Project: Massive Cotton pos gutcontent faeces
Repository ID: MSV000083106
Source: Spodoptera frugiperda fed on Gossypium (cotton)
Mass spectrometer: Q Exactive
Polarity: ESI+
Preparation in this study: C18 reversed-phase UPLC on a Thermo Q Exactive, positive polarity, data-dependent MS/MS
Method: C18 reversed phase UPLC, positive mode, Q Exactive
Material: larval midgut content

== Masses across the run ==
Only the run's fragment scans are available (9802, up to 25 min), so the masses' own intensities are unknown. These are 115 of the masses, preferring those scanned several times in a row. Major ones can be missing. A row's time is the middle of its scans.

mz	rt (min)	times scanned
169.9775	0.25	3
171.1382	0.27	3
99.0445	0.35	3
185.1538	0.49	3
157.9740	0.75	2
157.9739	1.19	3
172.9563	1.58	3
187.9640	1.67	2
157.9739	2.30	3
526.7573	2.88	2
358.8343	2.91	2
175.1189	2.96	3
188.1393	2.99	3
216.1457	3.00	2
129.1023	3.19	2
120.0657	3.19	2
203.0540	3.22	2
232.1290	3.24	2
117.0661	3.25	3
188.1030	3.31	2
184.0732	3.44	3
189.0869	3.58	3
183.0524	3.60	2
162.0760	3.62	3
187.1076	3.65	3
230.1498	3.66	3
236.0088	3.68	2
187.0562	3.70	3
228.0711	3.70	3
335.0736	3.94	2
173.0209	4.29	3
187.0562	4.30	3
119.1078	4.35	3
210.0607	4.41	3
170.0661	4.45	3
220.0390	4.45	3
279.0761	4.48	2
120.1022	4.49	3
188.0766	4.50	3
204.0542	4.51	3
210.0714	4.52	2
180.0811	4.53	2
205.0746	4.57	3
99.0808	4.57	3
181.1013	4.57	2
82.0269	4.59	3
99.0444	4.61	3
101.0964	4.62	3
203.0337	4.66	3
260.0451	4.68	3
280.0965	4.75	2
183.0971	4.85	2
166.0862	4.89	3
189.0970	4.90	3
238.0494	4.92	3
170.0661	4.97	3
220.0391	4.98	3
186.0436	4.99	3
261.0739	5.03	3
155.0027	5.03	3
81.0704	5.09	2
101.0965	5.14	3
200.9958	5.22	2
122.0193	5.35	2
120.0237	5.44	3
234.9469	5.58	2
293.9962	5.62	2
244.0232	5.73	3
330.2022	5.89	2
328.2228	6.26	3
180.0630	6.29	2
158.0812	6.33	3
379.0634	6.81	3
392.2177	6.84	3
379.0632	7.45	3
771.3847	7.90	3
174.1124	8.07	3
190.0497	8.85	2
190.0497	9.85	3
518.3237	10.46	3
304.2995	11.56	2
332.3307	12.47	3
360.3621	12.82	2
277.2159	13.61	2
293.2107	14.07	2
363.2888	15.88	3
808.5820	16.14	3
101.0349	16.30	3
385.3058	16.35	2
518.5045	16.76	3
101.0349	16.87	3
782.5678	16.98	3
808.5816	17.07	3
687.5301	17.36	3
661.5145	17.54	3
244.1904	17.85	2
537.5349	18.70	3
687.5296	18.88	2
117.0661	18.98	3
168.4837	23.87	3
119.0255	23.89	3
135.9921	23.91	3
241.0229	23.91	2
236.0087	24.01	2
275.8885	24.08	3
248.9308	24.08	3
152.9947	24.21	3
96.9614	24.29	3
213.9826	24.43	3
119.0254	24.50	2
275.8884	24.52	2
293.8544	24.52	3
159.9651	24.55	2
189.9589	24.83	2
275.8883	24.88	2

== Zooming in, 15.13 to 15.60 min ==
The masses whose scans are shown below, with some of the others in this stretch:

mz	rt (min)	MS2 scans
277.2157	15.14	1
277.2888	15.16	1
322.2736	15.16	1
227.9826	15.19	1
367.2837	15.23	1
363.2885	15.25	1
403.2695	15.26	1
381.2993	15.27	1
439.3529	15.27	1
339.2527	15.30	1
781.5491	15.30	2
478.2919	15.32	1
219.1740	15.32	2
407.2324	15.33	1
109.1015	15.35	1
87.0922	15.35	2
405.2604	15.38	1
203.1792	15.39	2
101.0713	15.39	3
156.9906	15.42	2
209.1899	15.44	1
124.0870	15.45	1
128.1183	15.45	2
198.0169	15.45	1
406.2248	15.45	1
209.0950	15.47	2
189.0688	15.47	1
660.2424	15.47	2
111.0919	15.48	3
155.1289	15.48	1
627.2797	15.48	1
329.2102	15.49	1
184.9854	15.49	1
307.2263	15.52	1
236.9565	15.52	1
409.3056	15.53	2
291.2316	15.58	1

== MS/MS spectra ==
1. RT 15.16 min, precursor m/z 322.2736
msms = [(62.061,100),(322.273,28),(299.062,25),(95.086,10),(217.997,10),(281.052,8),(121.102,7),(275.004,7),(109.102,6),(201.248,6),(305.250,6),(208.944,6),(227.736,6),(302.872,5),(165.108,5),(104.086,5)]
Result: Lipid: NAE 18:3 (C20H35NO2, [M+H]+).
Peak assignments:
- m/z 62.061 C2H8NO+
- m/z 95.086 C7H11+
- m/z 109.102 C8H13+
- m/z 121.102 C9H13+
- m/z 322.273 C20H36NO2+ precursor

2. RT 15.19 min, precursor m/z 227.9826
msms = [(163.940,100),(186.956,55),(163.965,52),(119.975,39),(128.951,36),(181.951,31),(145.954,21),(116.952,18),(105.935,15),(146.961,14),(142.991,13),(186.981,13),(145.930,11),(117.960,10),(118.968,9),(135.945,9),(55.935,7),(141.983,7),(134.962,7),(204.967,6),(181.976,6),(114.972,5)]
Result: Reads as inorganic or metal-containing ion.

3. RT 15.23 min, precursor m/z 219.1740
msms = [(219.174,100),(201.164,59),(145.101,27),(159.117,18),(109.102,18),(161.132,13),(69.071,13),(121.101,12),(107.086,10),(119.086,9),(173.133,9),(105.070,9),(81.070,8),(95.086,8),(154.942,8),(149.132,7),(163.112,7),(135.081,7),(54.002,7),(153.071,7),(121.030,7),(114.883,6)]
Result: Ion formula C15H23O+; adduct and structure open.
Peak assignments:
- m/z 69.071 C5H9+ loss of C10H14O
- m/z 81.070 C6H9+ loss of C9H14O
- m/z 95.086 C7H11+ loss of C8H12O
- m/z 105.070 C8H9+ loss of C7H14O
- m/z 107.086 C8H11+ loss of C7H12O
- m/z 109.102 C8H13+ loss of C7H10O
- m/z 119.086 C9H11+ loss of C6H12O
- m/z 121.101 C9H13+ loss of C6H10O
- m/z 135.081 C9H11O+ loss of C6H12
- m/z 145.101 C11H13+ loss of C4H10O
- m/z 149.132 C11H17+ loss of C4H6O
- m/z 159.117 C12H15+ loss of C3H8O
- m/z 161.132 C12H17+ loss of C3H6O
- m/z 163.112 C11H15O+ loss of C4H8
- m/z 173.133 C13H17+ loss of C2H6O
- m/z 201.164 C15H21+ loss of H2O
- m/z 219.174 C15H23O+ precursor

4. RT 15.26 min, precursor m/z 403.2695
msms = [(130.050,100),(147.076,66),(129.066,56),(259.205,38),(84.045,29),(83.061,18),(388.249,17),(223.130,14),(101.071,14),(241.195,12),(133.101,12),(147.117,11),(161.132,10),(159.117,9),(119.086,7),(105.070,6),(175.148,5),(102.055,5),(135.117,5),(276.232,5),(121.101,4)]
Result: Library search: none. Tentative formulas, best first: C22H35N4O3+ 0.14. Low-mass fragments fit 161.132 C12H17+, 159.117 C12H15+, 147.117 C11H15+, 147.076 C5H11N2O3+, 133.101 C10H13+, 130.050 C5H8NO3+, 129.066 C5H9N2O2+, 119.086 C9H11+, 105.070 C8H9+, 102.055 C4H8NO2+, 101.071 C4H9N2O+, 84.045 C4H6NO+, 83.061 C4H7N2+. Possible markers: 84.045 (glutamate or glutamine fragment).

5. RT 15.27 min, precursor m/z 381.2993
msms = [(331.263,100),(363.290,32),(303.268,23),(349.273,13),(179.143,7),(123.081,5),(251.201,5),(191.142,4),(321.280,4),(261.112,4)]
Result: C23H41O4+; most likely C23H40O4 as [M+H]+. No structure assigned.

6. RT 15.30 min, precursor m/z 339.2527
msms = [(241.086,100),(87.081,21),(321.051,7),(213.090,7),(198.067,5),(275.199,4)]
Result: Tentative composition C20H35O4+. Much of the strong signal is not assigned to this ion.

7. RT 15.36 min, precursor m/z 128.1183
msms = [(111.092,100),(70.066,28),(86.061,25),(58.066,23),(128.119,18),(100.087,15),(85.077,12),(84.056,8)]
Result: Ion formula C6H14N3+; adduct and structure open.
Chance of each structure for C6H13N3 [M+H]+:
- 10% 3-(3-aminopropylamino)propanenitrile, N#CCCNCCCN
- 6% (2-methyl-1,4,5,6-tetrahydropyrimidin-6-yl)methanamine, CC1=NCCC(CN)N1
- 84% not listed
Peak assignments:
- m/z 58.066 C3H8N+ loss of C3H6N2
- m/z 70.066 C4H8N+ loss of C2H6N2
- m/z 84.056 C3H6N3+ loss of C3H8
- m/z 85.077 C4H9N2+ loss of C2H5N
- m/z 100.087 C4H10N3+ loss of C2H4
- m/z 111.092 C6H11N2+ loss of NH3
- m/z 128.119 C6H14N3+ precursor

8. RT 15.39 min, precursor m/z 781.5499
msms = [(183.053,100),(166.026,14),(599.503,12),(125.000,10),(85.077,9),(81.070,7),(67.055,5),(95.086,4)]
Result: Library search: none. No formula scored well. Low-mass fragments fit 85.077 C4H9N2+, 81.070 C6H9+.

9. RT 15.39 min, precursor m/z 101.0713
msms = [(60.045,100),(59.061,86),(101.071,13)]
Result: Ion formula C4H9N2O+; adduct and structure open.
Peak assignments:
- m/z 59.061 C2H7N2+ loss of C2H2O
- m/z 60.045 C2H6NO+ loss of C2H3N
- m/z 101.071 C4H9N2O+ precursor

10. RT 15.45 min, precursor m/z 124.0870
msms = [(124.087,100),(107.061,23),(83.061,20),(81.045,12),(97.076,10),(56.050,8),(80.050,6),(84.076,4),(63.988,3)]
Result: Ion formula C6H10N3+; adduct and structure open.
Peak assignments:
- m/z 56.050 C3H6N+ loss of C3H4N2
- m/z 80.050 C5H6N+ loss of CH4N2
- m/z 81.045 C4H5N2+ loss of C2H5N
- m/z 83.061 C4H7N2+ loss of C2H3N
- m/z 97.076 C5H9N2+ loss of HCN
- m/z 107.061 C6H7N2+ loss of NH3
- m/z 124.087 C6H10N3+ precursor

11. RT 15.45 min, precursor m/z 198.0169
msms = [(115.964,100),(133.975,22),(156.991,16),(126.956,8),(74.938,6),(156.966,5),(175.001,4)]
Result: Reads as inorganic or metal-containing ion.

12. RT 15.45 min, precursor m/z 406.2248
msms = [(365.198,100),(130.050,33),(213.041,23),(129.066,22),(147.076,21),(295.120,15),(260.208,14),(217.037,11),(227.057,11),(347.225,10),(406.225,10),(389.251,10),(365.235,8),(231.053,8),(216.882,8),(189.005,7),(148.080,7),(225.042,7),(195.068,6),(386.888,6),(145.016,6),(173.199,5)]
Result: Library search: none. No formula scored well. Low-mass fragments fit 147.076 C5H11N2O3+, 130.050 C5H8NO3+, 129.066 C5H9N2O2+.

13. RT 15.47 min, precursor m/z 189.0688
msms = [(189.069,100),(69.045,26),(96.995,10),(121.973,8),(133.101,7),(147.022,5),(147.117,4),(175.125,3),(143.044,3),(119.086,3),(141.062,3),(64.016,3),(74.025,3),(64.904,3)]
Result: Tentative composition C7H13N2O2S+. This scan alone may not settle the call.

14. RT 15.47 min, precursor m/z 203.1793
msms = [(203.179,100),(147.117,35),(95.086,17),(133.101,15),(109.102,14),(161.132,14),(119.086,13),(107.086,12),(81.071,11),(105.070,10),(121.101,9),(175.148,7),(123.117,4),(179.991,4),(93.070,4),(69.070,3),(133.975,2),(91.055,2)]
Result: Ion formula C15H23+; adduct and structure open.
Peak assignments:
- m/z 69.070 C5H9+ loss of C10H14
- m/z 81.071 C6H9+ loss of C9H14
- m/z 91.055 C7H7+ loss of C8H16
- m/z 93.070 C7H9+ loss of C8H14
- m/z 95.086 C7H11+ loss of C8H12
- m/z 105.070 C8H9+ loss of C7H14
- m/z 107.086 C8H11+ loss of C7H12
- m/z 109.102 C8H13+ loss of C7H10
- m/z 119.086 C9H11+ loss of C6H12
- m/z 121.101 C9H13+ loss of C6H10
- m/z 123.117 C9H15+ loss of C6H8
- m/z 133.101 C10H13+ loss of C5H10
- m/z 147.117 C11H15+ loss of C4H8
- m/z 161.132 C12H17+ loss of C3H6
- m/z 175.148 C13H19+ loss of C2H4
- m/z 203.179 C15H23+ precursor

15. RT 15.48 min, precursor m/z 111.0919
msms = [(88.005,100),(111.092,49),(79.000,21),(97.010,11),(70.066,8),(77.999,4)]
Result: Tentative composition C6H11N2+. The call may need more than this one scan. Much of the strong signal is not assigned to this ion.

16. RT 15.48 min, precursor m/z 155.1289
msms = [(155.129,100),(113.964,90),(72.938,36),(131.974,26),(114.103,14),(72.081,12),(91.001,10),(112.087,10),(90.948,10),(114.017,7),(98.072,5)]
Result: Ion formula C7H15N4+; adduct and structure open. This scan alone may not settle the call. Much of the strong signal is not assigned to this ion.

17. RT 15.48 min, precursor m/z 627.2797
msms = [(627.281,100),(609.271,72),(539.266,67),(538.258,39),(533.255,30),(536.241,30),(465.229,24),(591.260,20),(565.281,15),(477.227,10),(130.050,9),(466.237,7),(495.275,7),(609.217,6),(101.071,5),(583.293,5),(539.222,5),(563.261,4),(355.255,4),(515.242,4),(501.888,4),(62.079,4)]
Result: C35H39N4O7+; most likely C35H38N4O7 as [M+H]+. No structure assigned. Class: Tetrapyrroles and derivatives.
Peak assignments:
- m/z 101.071 C4H9N2O+
- m/z 130.050 C5H8NO3+
- m/z 465.229 C29H29N4O2+ loss of C6H10O5
- m/z 536.241 C29H34N3O7+ loss of C6H5N
- m/z 538.258 C29H36N3O7+ loss of C6H3N
- m/z 539.266 C32H35N4O4+ loss of C3H4O3
- m/z 565.281 C34H37N4O4+ loss of CH2O3
- m/z 583.293 C34H39N4O5+ loss of CO2
- m/z 609.271 C35H37N4O6+ loss of H2O
- m/z 627.281 C35H39N4O7+ precursor

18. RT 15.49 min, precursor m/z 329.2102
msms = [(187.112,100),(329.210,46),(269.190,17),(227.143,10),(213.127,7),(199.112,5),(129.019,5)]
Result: C21H29O3+; most likely C21H28O3 as [M+H]+. No structure assigned.
Chance of each structure for C21H28O3 [M+H]+:
- 49% methyl 7-oxodehydroabietate, COC(=O)C1(C)CCCC2(C)c3ccc(C(C)C)cc3C(=O)CC12
- 14% COC(=O)C1(C)CCCC2(C)c3cc(O)c(C(C)C)cc3C=CC12
- 6% C=C(C)c1cc(O)cc2c1CCC1C(C)(C(=O)OC)CCCC21C
- 31% not listed
Peak assignments:
- m/z 187.112 C13H15O+ loss of C8H14O2
- m/z 199.112 C14H15O+ loss of C7H14O2
- m/z 213.127 C15H17O+ loss of C6H12O2
- m/z 227.143 C16H19O+ loss of C5H10O2
- m/z 269.190 C19H25O+ loss of C2H4O2
- m/z 329.210 C21H29O3+ precursor

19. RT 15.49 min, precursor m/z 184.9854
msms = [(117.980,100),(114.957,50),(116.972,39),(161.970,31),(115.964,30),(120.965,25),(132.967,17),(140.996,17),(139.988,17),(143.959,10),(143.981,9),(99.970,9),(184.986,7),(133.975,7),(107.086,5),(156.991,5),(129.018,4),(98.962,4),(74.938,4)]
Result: Reads as inorganic or metal-containing ion.

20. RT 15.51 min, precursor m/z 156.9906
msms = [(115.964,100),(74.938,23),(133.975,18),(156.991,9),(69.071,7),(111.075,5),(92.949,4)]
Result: Reads as inorganic or metal-containing ion.

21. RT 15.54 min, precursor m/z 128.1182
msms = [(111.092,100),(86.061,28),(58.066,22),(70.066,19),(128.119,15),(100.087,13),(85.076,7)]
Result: Ion formula C6H14N3+; adduct and structure open.
Chance of each structure for C6H13N3 [M+H]+:
- 10% 3-(3-aminopropylamino)propanenitrile, N#CCCNCCCN
- 6% (2-methyl-1,4,5,6-tetrahydropyrimidin-6-yl)methanamine, CC1=NCCC(CN)N1
- 84% not listed
Peak assignments:
- m/z 58.066 C3H8N+ loss of C3H6N2
- m/z 70.066 C4H8N+ loss of C2H6N2
- m/z 85.076 C4H9N2+ loss of C2H5N
- m/z 100.087 C4H10N3+ loss of C2H4
- m/z 111.092 C6H11N2+ loss of NH3
- m/z 128.119 C6H14N3+ precursor

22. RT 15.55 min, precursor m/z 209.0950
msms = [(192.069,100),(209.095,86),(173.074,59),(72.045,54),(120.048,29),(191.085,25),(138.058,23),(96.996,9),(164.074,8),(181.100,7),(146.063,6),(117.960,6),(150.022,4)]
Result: Tentative composition C7H17N2O3S+. The call may need more than this one scan.
Peak assignments:
- m/z 72.045 C3H6NO+ loss of C4H11NO2S
- m/z 96.996 CH5O3S+ loss of C6H12N2
- m/z 120.048 C4H10NOS+ loss of C3H7NO2
- m/z 138.058 C4H12NO2S+ loss of C3H5NO
- m/z 146.063 C6H12NOS+ loss of CH5NO2
- m/z 150.022 C4H8NO3S+ loss of C3H9N
- m/z 164.074 C6H14NO2S+ loss of CH3NO
- m/z 173.074 C7H13N2OS+ loss of 2 H2O
- m/z 181.100 C6H17N2O2S+ loss of CO
- m/z 191.085 C7H15N2O2S+ loss of H2O
- m/z 192.069 C7H14NO3S+ loss of NH3
- m/z 209.095 C7H17N2O3S+ precursor

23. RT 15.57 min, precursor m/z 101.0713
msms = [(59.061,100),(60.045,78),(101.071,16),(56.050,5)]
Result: Ion formula C4H9N2O+; adduct and structure open.
Peak assignments:
- m/z 56.050 C3H6N+ loss of CH3NO
- m/z 59.061 C2H7N2+ loss of C2H2O
- m/z 60.045 C2H6NO+ loss of C2H3N
- m/z 101.071 C4H9N2O+ precursor

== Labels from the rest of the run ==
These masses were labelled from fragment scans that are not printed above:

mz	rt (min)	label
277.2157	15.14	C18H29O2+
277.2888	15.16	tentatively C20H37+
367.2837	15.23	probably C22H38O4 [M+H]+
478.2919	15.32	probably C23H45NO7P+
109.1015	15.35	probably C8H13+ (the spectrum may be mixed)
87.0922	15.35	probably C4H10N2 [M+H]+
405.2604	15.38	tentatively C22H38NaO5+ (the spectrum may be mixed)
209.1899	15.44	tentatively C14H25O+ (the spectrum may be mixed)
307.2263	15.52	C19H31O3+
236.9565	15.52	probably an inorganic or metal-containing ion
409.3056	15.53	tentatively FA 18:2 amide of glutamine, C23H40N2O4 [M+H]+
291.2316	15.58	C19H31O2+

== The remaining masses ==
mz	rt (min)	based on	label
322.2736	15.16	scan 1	NAE 18:3, C20H35NO2 [M+H]+
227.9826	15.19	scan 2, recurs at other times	probably an inorganic or metal-containing ion (perhaps background, or a peak's tail)
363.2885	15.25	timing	probably [M+H-H2O]+ of the molecule that gives 381.2993 (C23H40O4)
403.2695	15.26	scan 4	not assigned
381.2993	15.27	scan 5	probably C23H40O4 [M+H]+
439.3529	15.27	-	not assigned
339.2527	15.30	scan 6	tentatively C20H35O4+ (the spectrum may be mixed)
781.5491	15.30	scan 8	not assigned
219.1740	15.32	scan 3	C15H23O+
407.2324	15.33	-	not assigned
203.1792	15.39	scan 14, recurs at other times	C15H23+ (perhaps background, or a peak's tail)
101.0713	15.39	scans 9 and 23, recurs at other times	C4H9N2O+ (perhaps background, or a peak's tail)
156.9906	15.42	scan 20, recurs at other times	probably an inorganic or metal-containing ion (perhaps background, or a peak's tail)
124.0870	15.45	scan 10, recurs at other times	C6H10N3+ (perhaps background, or a peak's tail)
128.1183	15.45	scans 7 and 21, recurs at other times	C6H14N3+ (perhaps background, or a peak's tail)
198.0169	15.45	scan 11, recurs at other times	probably an inorganic or metal-containing ion (perhaps background, or a peak's tail)
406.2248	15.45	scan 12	not assigned
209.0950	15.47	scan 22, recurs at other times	tentatively C7H17N2O3S+ (perhaps background, or a peak's tail)
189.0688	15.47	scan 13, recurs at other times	tentatively C7H13N2O2S+ (perhaps background, or a peak's tail)
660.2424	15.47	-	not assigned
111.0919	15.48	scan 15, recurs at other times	tentatively C6H11N2+ (the spectrum may be mixed) (perhaps background, or a peak's tail)
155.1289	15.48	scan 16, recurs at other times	probably C7H15N4+ (the spectrum may be mixed) (perhaps background, or a peak's tail)
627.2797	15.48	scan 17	probably C35H38N4O7 [M+H]+
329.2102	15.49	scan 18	probably C21H28O3 [M+H]+
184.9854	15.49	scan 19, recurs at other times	probably an inorganic or metal-containing ion (perhaps background, or a peak's tail)

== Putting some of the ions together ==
- At 15.27 min, 2 masses probably come from one molecule, C23H40O4: 381.2993 [M+H]+ and 363.2885 [M+H-H2O]+.